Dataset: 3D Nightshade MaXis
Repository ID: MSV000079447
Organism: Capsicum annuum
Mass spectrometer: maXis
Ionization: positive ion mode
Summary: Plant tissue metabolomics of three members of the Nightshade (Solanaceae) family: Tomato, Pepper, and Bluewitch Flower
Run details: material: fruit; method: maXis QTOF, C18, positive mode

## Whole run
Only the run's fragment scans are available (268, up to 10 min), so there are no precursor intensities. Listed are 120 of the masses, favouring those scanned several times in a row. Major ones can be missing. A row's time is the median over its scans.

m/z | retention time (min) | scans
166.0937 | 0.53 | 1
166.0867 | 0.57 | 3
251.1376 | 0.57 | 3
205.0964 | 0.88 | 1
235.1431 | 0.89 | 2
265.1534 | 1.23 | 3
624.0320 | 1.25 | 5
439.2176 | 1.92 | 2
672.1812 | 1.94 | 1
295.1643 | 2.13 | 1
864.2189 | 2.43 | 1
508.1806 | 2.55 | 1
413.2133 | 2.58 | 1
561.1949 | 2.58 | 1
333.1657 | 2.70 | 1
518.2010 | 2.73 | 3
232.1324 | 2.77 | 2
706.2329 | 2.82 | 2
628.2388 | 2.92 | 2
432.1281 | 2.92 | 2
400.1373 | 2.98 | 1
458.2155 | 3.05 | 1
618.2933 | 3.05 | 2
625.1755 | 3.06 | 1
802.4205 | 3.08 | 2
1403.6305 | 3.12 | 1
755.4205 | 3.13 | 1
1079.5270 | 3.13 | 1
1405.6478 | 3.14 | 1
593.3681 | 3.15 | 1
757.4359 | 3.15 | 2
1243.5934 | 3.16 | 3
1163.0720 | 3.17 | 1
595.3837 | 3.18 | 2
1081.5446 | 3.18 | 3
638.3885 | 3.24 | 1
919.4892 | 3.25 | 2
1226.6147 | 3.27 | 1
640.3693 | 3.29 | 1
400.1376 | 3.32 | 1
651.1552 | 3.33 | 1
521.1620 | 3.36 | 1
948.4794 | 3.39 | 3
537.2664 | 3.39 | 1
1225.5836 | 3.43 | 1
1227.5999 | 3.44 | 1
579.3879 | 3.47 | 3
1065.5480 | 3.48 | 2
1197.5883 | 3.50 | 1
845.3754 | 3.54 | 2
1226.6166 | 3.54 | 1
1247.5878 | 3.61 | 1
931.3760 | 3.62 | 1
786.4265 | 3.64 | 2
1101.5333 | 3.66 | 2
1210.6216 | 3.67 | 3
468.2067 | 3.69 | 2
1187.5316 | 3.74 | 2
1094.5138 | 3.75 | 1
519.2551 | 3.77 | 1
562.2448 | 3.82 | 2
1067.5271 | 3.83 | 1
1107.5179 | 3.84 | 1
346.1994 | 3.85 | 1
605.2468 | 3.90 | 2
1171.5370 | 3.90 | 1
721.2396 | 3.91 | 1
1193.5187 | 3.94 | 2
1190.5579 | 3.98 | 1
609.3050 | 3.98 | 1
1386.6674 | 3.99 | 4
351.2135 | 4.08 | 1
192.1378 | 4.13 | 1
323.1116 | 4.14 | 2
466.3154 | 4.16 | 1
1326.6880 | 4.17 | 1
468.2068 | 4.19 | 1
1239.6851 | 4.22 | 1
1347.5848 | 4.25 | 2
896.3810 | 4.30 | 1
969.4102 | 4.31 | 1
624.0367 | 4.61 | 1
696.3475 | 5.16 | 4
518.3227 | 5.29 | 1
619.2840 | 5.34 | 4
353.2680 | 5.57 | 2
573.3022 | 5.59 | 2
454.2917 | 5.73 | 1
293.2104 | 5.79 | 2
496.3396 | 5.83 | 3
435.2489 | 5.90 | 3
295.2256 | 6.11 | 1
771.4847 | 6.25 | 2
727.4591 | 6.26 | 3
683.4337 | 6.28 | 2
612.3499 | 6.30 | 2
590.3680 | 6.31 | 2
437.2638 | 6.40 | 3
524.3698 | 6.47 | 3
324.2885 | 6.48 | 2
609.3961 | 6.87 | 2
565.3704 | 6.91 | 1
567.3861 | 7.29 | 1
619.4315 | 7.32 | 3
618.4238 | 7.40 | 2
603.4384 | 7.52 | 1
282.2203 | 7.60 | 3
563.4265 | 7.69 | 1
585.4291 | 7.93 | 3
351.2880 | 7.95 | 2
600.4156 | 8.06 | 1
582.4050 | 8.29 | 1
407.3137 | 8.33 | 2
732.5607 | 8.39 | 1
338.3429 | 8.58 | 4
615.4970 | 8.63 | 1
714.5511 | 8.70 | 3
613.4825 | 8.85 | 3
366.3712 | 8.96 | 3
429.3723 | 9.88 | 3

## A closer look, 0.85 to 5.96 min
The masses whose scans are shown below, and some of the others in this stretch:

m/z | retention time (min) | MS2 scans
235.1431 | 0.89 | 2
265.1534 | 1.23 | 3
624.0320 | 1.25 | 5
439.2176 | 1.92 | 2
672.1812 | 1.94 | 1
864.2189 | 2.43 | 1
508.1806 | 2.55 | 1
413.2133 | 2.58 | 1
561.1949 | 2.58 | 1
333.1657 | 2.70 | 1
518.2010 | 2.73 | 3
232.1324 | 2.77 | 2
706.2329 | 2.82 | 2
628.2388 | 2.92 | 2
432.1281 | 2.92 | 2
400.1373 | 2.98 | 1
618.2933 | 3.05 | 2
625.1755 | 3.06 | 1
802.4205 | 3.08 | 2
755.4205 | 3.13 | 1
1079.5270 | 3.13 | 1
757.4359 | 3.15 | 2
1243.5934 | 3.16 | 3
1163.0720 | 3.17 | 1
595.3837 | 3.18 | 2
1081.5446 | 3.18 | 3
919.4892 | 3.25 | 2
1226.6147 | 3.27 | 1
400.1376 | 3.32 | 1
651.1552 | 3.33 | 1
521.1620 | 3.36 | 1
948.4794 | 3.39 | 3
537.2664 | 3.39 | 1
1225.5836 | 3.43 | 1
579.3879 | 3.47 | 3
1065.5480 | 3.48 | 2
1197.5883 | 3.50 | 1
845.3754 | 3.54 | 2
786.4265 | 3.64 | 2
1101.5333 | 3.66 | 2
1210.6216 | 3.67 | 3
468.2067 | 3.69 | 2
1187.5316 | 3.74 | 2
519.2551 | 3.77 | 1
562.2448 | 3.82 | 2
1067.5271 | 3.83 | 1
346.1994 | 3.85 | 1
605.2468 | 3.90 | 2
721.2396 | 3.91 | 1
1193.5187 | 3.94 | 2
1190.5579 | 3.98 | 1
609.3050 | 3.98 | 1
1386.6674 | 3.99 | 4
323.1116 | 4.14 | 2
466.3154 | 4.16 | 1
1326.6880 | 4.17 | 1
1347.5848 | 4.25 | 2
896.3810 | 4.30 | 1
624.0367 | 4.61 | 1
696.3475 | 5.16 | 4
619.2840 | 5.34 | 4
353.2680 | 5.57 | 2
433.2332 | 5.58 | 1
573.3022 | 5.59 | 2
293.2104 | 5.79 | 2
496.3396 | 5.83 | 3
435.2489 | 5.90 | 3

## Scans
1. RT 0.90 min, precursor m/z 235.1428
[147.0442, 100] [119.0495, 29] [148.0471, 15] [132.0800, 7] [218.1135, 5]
[M+H]+ of Coumaroyl putrescin (C13H18N2O2); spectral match. C(N)CCCNC(=O)C=Cc1ccc(O)cc1. Class: Phenylpropanoids and polyketides / Cinnamic acids and derivatives.
Peaks: 119.0495 C8H7O+ from *C=Cc1ccc(O)cc1 | 147.0442 C9H7O2+ coumaroyl acylium

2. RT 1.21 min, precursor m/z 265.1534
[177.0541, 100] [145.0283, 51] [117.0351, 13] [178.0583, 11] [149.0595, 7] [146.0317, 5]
Level 2: Feruloylputrescine | C14H20N2O3 | [M+H]+ | COc1cc(C=CC(=O)NCCCCN)ccc1O. Belongs to Phenylpropanoids and polyketides > Cinnamic acids and derivatives.
Peaks: 145.0283 C9H5O2+ | 149.0595 C9H9O2+ from *C=Cc1ccc(O)c(OC)c1 | 177.0541 C10H9O3+ feruloyl acylium

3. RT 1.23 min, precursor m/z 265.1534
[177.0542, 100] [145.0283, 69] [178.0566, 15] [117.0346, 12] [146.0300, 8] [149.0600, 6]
Feruloylputrescine, C14H20N2O3, [M+H]+, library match (level 2). SMILES COc1cc(C=CC(=O)NCCCCN)ccc1O.
Peaks: 145.0283 C9H5O2+ | 149.0600 C9H9O2+ from *C=Cc1ccc(O)c(OC)c1 | 177.0542 C10H9O3+ feruloyl acylium

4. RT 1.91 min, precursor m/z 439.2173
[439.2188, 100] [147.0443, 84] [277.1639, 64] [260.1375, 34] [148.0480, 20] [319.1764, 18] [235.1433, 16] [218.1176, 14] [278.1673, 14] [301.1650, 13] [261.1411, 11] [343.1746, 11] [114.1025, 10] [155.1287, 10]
C20H31N4O7+; most likely C20H30N4O7 as [M+H]+. No structure assigned.
Peaks: 114.1025 C5H12N3+ | 147.0443 C9H7O2+ | 155.1287 C7H15N4+ | 218.1176 C13H16NO2+ | 235.1433 C13H19N2O2+ | 277.1639 C13H25O6+ loss of C7H6N4O | 439.2188 C20H31N4O7+ (precursor)
Candidates for C20H30N4O7 [M+H]+, with the chance of each: N=C(NCCCCNC(=O)C=Cc1ccc(O)cc1)NC1OC(CO)C(O)C(O)C1O (in silico) 15% | none of these 85%

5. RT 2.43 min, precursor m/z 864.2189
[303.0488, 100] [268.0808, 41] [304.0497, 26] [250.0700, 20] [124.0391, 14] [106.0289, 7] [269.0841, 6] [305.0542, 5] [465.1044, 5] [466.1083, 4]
C38H42NO22+; most likely C38H41NO22 as [M+H]+. No structure assigned.
Peaks: 106.0289 C6H4NO+ | 124.0391 C6H6NO2+ | 250.0700 C12H12NO5+ | 268.0808 C12H14NO6+ | 303.0488 C15H11O7+ | 465.1044 C21H21O12+ | 466.1083 C31H16NO4+
Candidates for C38H41NO22 [M+H]+, with the chance of each: O=C(OCC1OC(Oc2cc(-c3oc4cc(O)cc(O)c4c(=O)c3OC3OC(CO)C(O)C(O)C3OC3OCC(O)C(O)C3O)ccc2O)C(O)C(O)C1O)c1cccnc1 30% | none of these 70%

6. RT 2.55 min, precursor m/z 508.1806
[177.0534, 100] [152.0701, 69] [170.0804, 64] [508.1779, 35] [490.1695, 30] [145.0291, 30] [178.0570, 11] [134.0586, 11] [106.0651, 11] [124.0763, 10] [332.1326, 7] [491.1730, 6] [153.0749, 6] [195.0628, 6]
C24H30NO11+; most likely C24H29NO11 as [M+H]+. No structure assigned.
Peaks: 106.0651 C7H8N+ | 124.0763 C7H10NO+ | 145.0291 C9H5O2+ | 152.0701 C8H10NO2+ | 170.0804 C8H12NO3+ | 332.1326 C14H22NO8+ loss of C10H8O3 | 490.1695 C24H28NO10+ loss of H2O | 508.1779 C24H30NO11+ (precursor)
Candidates for C24H29NO11 [M+H]+, with the chance of each: COc1cc(C=CC(=O)OCC2OC(OCc3cnc(C)c(O)c3CO)C(O)C(O)C2O)ccc1O (in silico) 17% | none of these 83%

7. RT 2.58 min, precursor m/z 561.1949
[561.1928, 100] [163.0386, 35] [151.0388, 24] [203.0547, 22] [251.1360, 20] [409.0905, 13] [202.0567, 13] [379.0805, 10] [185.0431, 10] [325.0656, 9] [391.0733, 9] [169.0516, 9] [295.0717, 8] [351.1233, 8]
Ion formula C26H34NaO12+; adduct and structure open. A better scan would help confirm this.

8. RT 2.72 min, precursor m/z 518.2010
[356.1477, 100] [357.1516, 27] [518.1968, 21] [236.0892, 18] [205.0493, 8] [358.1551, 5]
C26H32NO10+; most likely C26H31NO10 as [M+H]+. No structure assigned.
Peaks: 205.0493 C11H9O4+ | 356.1477 C20H22NO5+ loss of C6H10O5 | 518.1968 C26H32NO10+ (precursor)

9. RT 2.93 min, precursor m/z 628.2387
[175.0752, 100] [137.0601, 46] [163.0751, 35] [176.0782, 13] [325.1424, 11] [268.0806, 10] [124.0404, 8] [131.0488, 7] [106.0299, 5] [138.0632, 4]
Ion formula C32H38NO12+; adduct and structure open.
Peaks: 131.0488 C9H7O+ | 137.0601 C8H9O2+ | 163.0751 C10H11O2+ | 175.0752 C11H11O2+ | 268.0806 C12H14NO6+ | 325.1424 C20H21O4+

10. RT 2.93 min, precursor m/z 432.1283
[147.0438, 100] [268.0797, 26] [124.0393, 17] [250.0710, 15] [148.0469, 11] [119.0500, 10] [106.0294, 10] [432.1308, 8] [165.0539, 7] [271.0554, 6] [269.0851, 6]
C21H22NO9+; most likely C21H21NO9 as [M+H]+. No structure assigned.
Peaks: 106.0294 C6H4NO+ | 119.0500 C8H7O+ | 124.0393 C6H6NO2+ | 147.0438 C9H7O2+ | 165.0539 C9H9O3+ | 250.0710 C12H12NO5+ loss of C9H10O4 | 432.1308 C21H22NO9+ (precursor)
Candidates for C21H21NO9 [M+H]+, with the chance of each: O=C(C=Cc1ccc(O)cc1)OC1OC(COC(=O)c2cccnc2)C(O)C(O)C1O (in silico) 15% | O=C(C=Cc1ccc(O)cc1)OCC1OC(OC(=O)c2cccnc2)C(O)C(O)C1O (in silico) 4% | none of these 81%

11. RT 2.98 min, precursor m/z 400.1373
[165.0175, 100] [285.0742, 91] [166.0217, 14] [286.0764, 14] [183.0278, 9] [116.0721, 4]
Ion formula C21H22NO7+; adduct and structure open. Class: Flavonoids.
Peaks: 165.0175 C8H5O4+ | 183.0278 C8H7O5+ | 285.0742 C16H13O5+ loss of C5H9NO2

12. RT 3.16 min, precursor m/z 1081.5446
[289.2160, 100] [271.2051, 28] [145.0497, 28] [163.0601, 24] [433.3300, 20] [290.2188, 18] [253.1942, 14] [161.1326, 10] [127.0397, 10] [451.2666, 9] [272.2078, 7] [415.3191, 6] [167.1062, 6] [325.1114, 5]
Ion formula C51H85O24+; adduct and structure open. Class: Steroids and steroid derivatives.
Peaks: 127.0397 C6H7O3+ | 145.0497 C6H9O4+ | 161.1326 C12H17+ | 163.0601 C6H11O5+ | 167.1062 C10H15O2+ | 253.1942 C19H25+ | 271.2051 C19H27O+ | 289.2160 C19H29O2+ | 325.1114 C12H21O10+ | 415.3191 C27H43O3+ | 433.3300 C27H45O4+ | 451.2666 C25H39O7+

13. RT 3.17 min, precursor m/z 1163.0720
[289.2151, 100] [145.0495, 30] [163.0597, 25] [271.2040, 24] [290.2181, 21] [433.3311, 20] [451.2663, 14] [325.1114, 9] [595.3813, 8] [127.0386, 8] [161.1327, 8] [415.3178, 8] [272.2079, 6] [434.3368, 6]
By mass alone: 161.1327 C12H17+. No formula scored well. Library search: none.

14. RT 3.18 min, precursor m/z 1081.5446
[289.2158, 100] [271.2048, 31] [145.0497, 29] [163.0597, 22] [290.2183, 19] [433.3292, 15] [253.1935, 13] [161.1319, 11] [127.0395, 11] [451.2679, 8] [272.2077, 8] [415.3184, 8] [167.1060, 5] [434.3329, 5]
Ion formula C51H85O24+; adduct and structure open. Class: Steroids and steroid derivatives.
Peaks: 127.0395 C6H7O3+ | 145.0497 C6H9O4+ | 161.1319 C12H17+ | 163.0597 C6H11O5+ | 167.1060 C10H15O2+ | 253.1935 C19H25+ | 271.2048 C19H27O+ | 289.2158 C19H29O2+ | 415.3184 C27H43O3+ | 433.3292 C27H45O4+ | 451.2679 C25H39O7+

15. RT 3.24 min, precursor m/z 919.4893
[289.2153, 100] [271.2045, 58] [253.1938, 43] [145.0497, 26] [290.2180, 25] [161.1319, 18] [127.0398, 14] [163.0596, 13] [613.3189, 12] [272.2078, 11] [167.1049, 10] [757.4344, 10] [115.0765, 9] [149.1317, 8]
Ion formula C45H75O19+; adduct and structure open. Class: Steroids and steroid derivatives.
Peaks: 127.0398 C6H7O3+ | 145.0497 C6H9O4+ | 149.1317 C11H17+ | 161.1319 C12H17+ | 163.0596 C6H11O5+ | 253.1938 C19H25+ | 271.2045 C19H27O+ | 289.2153 C19H29O2+ | 613.3189 C31H49O12+ | 757.4344 C39H65O14+ loss of C6H10O5

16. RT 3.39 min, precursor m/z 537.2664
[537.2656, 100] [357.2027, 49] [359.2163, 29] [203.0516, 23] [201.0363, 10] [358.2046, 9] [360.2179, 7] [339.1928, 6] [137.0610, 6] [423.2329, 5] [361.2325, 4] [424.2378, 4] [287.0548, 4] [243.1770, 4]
C26H42NaO10+; most likely C26H42O10 as [M+Na]+. No structure assigned.
Peaks: 201.0363 C6H10NaO6+ | 203.0516 C6H12NaO6+ | 287.0548 C15H11O6+ | 339.1928 C20H28NaO3+ loss of C6H14O7 | 357.2027 C20H30NaO4+ loss of C6H12O6 | 423.2329 C21H36NaO7+ loss of C5H6O3 | 537.2656 C26H42NaO10+ (precursor)

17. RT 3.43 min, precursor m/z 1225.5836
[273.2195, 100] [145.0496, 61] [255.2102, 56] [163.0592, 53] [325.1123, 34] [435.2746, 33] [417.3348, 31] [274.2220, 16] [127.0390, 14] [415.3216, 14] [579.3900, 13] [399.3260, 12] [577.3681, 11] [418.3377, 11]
Ion formula C57H93O28+; adduct and structure open. Class: Steroids and steroid derivatives.
Peaks: 127.0390 C6H7O3+ | 145.0496 C6H9O4+ | 163.0592 C6H11O5+ | 255.2102 C19H27+ | 325.1123 C12H21O10+ | 399.3260 C27H43O2+ | 415.3216 C27H43O3+ | 417.3348 C27H45O3+ | 435.2746 C25H39O6+

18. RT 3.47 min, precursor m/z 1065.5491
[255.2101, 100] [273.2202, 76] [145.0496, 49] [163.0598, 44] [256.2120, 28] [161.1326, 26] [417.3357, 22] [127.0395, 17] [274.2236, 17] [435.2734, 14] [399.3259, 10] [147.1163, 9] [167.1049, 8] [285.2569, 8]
Tomatoside A, CC(CCC1(O)OC2CC3C4CCC5CC(OC6OC(CO)C(OC7OC(CO)C(O)C(O)C7OC7OC(CO)C(O)C(O)C7O)C(O)C6O)CCC5(C)C4CCC3(C)C2C1C)COC1OC(CO)C(O)C(O)C1O or a close isomer (C51H86O24, [M+H-H2O]+). Class: Steroids and steroid derivatives.
Peaks: 127.0395 C6H7O3+ | 145.0496 C6H9O4+ | 147.1163 C11H15+ | 161.1326 C12H17+ | 163.0598 C6H11O5+ | 255.2101 C19H27+ | 273.2202 C19H29O+ | 285.2569 C21H33+ | 399.3259 C27H43O2+ | 417.3357 C27H45O3+ | 435.2734 C25H39O6+

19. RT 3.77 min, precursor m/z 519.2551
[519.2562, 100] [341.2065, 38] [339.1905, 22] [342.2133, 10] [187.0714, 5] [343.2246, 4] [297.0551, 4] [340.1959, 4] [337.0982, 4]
Neutral losses: C6H8O6 to 343.2246. Formula candidates: C23H39N2O11+ 0.12. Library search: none.

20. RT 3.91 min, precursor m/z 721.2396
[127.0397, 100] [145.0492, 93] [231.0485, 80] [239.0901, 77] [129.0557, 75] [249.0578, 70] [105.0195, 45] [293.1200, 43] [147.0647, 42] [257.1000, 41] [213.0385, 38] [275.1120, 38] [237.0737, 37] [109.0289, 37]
C27H45O22+; most likely C27H44O22 as [M+H]+. No structure assigned. Class: Organooxygen compounds.
Peaks: 109.0289 C6H5O2+ | 127.0397 C6H7O3+ | 145.0492 C6H9O4+ | 147.0647 C6H11O4+ | 213.0385 C9H9O6+ | 231.0485 C9H11O7+ | 239.0901 C12H15O5+ | 275.1120 C12H19O7+

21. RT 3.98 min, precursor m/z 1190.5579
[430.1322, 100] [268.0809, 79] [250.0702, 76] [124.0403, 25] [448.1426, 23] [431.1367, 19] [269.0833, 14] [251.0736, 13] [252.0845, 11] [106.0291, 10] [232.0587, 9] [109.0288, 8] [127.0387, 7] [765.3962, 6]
By mass alone: 124.0403 C6H6NO2+, 109.0288 C6H5O2+. No formula scored well. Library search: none.

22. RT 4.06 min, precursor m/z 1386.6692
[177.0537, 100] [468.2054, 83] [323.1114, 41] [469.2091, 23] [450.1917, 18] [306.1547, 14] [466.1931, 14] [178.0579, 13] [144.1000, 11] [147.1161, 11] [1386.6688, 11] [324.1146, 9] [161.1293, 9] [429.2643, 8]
By mass alone: 147.1161 C11H15+. No formula scored well. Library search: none.

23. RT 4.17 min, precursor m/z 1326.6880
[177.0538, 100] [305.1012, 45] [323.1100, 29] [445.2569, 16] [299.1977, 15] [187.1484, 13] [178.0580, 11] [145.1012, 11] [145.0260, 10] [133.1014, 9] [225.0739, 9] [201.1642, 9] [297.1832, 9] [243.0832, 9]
By mass alone: 145.1012 C11H13+, 133.1014 C10H13+. No formula scored well. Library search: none.

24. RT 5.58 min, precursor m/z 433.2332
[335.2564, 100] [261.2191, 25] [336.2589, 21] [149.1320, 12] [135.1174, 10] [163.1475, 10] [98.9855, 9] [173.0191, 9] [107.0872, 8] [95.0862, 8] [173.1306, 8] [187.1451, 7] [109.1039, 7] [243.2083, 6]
Neutral losses: H3PO4 to 335.2564. By mass alone: 163.1475 C12H19+, 149.1320 C11H17+, 135.1174 C10H15+, 95.0862 C7H11+. No formula scored well. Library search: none.

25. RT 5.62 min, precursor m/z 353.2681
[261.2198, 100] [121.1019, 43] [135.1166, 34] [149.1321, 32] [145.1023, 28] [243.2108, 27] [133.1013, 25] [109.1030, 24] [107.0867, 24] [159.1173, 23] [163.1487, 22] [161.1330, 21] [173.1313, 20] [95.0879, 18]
Likely the lipid MG 18:3 (C21H36O4, [M+H]+).
Peaks: 121.1019 C9H13+ | 133.1013 C10H13+ | 135.1166 C10H15+ | 149.1321 C11H17+ | 159.1173 C12H15+ | 161.1330 C12H17+ loss of C9H20O4 | 163.1487 C12H19+ loss of C9H18O4 | 243.2108 C18H27+ | 261.2198 C18H29O+ loss of C3H8O3

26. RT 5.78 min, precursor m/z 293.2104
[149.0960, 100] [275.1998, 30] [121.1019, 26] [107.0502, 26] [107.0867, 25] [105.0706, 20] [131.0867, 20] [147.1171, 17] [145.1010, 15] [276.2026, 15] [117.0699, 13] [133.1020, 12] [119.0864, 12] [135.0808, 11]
Ion formula C18H29O3+; adduct and structure open.
Peaks: 105.0706 C8H9+ loss of C10H20O3 | 117.0699 C9H9+ loss of C9H20O3 | 119.0864 C9H11+ loss of C9H18O3 | 121.1019 C9H13+ loss of C9H16O3 | 133.1020 C10H13+ loss of C8H16O3 | 135.0808 C9H11O+ loss of C9H18O2 | 145.1010 C11H13+ loss of C7H16O3 | 147.1171 C11H15+ loss of C7H14O3 | 149.0960 C10H13O+ loss of C8H16O2 | 275.1998 C18H27O2+ loss of H2O

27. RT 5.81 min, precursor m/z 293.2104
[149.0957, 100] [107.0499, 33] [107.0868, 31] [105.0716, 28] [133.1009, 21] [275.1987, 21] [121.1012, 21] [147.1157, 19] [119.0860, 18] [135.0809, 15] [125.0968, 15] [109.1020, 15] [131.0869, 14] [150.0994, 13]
Ion formula C18H29O3+; adduct and structure open.
Peaks: 107.0499 C7H7O+ loss of C11H22O2 | 109.1020 C8H13+ loss of C10H16O3 | 119.0860 C9H11+ loss of C9H18O3 | 121.1012 C9H13+ loss of C9H16O3 | 125.0968 C8H13O+ loss of C10H16O2 | 133.1009 C10H13+ loss of C8H16O3 | 135.0809 C9H11O+ loss of C9H18O2 | 149.0957 C10H13O+ loss of C8H16O2

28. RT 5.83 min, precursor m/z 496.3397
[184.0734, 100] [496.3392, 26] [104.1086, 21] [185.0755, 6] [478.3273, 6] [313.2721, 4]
Ion formula C24H51NO7P+; adduct and structure open. Class: Glycerophospholipids.
Peaks: 184.0734 C5H15NO4P+ | 313.2721 C19H37O3+ loss of C5H14NO4P | 478.3273 C24H49NO6P+ loss of H2O | 496.3392 C24H51NO7P+ (precursor)

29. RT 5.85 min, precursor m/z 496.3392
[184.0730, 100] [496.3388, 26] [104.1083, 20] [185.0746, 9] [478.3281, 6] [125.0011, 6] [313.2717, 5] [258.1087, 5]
LPC 16:0, C24H50NO7P, [M+H]+; lysophosphatidylcholine by its class-specific fragments.
Peaks: 184.0730 C5H15NO4P+ | 258.1087 C8H21NO6P+ | 478.3281 C24H49NO6P+ loss of H2O | 496.3388 C24H51NO7P+ (precursor)

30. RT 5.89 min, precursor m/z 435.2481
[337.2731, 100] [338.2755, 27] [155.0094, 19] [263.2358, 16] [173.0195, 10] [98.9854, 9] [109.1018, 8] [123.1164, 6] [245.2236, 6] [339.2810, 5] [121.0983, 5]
A weak lead: LPA 18:2, C21H39O7P, [M+H]+.
Peaks: 109.1018 C8H13+ | 123.1164 C9H15+ | 155.0094 C3H8O5P+ | 263.2358 C18H31O+ loss of C3H9O6P | 337.2731 C21H37O3+ loss of H3PO4

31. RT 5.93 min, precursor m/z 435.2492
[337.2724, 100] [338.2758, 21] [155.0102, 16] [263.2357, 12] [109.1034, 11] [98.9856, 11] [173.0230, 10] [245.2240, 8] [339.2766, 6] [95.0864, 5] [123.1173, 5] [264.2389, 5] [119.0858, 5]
A weak lead: LPA 18:2, C21H39O7P, [M+H]+.
Peaks: 95.0864 C7H11+ | 119.0858 C9H11+ | 123.1173 C9H15+ | 155.0102 C3H8O5P+ | 263.2357 C18H31O+ loss of C3H9O6P | 337.2724 C21H37O3+ loss of H3PO4

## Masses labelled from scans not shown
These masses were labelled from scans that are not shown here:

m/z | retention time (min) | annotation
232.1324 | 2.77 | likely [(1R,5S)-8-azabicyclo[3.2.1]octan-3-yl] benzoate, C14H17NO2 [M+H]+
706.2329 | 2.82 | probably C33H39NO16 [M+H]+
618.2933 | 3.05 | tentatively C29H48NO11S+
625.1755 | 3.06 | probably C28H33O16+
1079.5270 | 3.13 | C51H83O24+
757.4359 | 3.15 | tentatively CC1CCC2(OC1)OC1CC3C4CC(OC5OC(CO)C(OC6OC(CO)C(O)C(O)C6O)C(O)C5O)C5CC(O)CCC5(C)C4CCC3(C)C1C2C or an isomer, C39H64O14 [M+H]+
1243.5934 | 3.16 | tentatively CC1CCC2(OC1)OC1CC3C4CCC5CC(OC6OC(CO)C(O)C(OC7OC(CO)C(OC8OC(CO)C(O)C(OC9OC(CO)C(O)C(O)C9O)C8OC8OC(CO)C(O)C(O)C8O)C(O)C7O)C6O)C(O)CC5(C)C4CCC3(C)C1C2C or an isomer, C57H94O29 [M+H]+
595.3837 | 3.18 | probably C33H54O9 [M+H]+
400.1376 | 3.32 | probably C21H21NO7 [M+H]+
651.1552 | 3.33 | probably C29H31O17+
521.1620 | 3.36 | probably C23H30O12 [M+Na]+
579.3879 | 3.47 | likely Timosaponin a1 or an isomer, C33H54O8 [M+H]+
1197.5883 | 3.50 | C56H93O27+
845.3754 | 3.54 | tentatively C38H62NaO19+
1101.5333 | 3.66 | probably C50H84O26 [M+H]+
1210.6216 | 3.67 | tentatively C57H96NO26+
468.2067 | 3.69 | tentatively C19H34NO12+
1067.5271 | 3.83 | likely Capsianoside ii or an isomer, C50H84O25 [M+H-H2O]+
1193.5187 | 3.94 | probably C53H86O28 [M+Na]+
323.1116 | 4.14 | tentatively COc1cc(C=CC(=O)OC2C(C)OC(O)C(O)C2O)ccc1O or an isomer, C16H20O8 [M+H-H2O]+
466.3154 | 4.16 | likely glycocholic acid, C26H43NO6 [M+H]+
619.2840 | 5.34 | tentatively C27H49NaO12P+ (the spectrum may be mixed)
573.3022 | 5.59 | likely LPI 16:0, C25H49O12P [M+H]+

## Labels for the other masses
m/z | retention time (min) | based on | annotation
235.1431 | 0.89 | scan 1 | putatively Coumaroyl putrescin, C13H18N2O2 [M+H]+
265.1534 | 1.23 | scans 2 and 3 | putatively Feruloylputrescine, C14H20N2O3 [M+H]+
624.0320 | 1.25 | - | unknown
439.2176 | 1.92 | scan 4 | probably C20H30N4O7 [M+H]+
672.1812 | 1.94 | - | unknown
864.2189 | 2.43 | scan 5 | probably C38H41NO22 [M+H]+
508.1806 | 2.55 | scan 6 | probably C24H29NO11 [M+H]+
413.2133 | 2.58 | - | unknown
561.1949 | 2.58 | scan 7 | probably C26H34NaO12+
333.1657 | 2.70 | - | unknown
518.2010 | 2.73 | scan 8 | probably C26H31NO10 [M+H]+
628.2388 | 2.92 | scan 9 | C32H38NO12+
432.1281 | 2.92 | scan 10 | probably C21H21NO9 [M+H]+
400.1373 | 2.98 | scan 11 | C21H22NO7+
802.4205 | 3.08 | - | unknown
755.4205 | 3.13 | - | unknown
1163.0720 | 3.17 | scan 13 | unknown
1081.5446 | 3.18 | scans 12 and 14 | C51H85O24+
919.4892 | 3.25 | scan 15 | C45H75O19+
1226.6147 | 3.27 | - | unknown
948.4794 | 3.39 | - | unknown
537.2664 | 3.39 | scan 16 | probably C26H42O10 [M+Na]+
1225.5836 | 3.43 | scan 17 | C57H93O28+
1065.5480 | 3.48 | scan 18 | Tomatoside A or an isomer, C51H86O24 [M+H-H2O]+
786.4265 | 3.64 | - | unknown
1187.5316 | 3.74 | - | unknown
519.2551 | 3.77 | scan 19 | unknown
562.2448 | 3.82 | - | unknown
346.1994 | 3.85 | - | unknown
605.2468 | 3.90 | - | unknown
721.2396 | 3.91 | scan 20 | probably C27H44O22 [M+H]+
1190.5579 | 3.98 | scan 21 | unknown
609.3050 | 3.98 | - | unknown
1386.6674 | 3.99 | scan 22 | unknown
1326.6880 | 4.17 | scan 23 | unknown
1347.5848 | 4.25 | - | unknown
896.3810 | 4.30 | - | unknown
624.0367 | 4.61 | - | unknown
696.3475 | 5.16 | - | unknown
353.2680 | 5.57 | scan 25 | likely MG 18:3, C21H36O4 [M+H]+
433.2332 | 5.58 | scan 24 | unknown
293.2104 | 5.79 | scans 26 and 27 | C18H29O3+
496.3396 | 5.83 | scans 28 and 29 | LPC 16:0, C24H50NO7P [M+H]+
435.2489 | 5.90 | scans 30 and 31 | tentatively LPA 18:2, C21H39O7P [M+H]+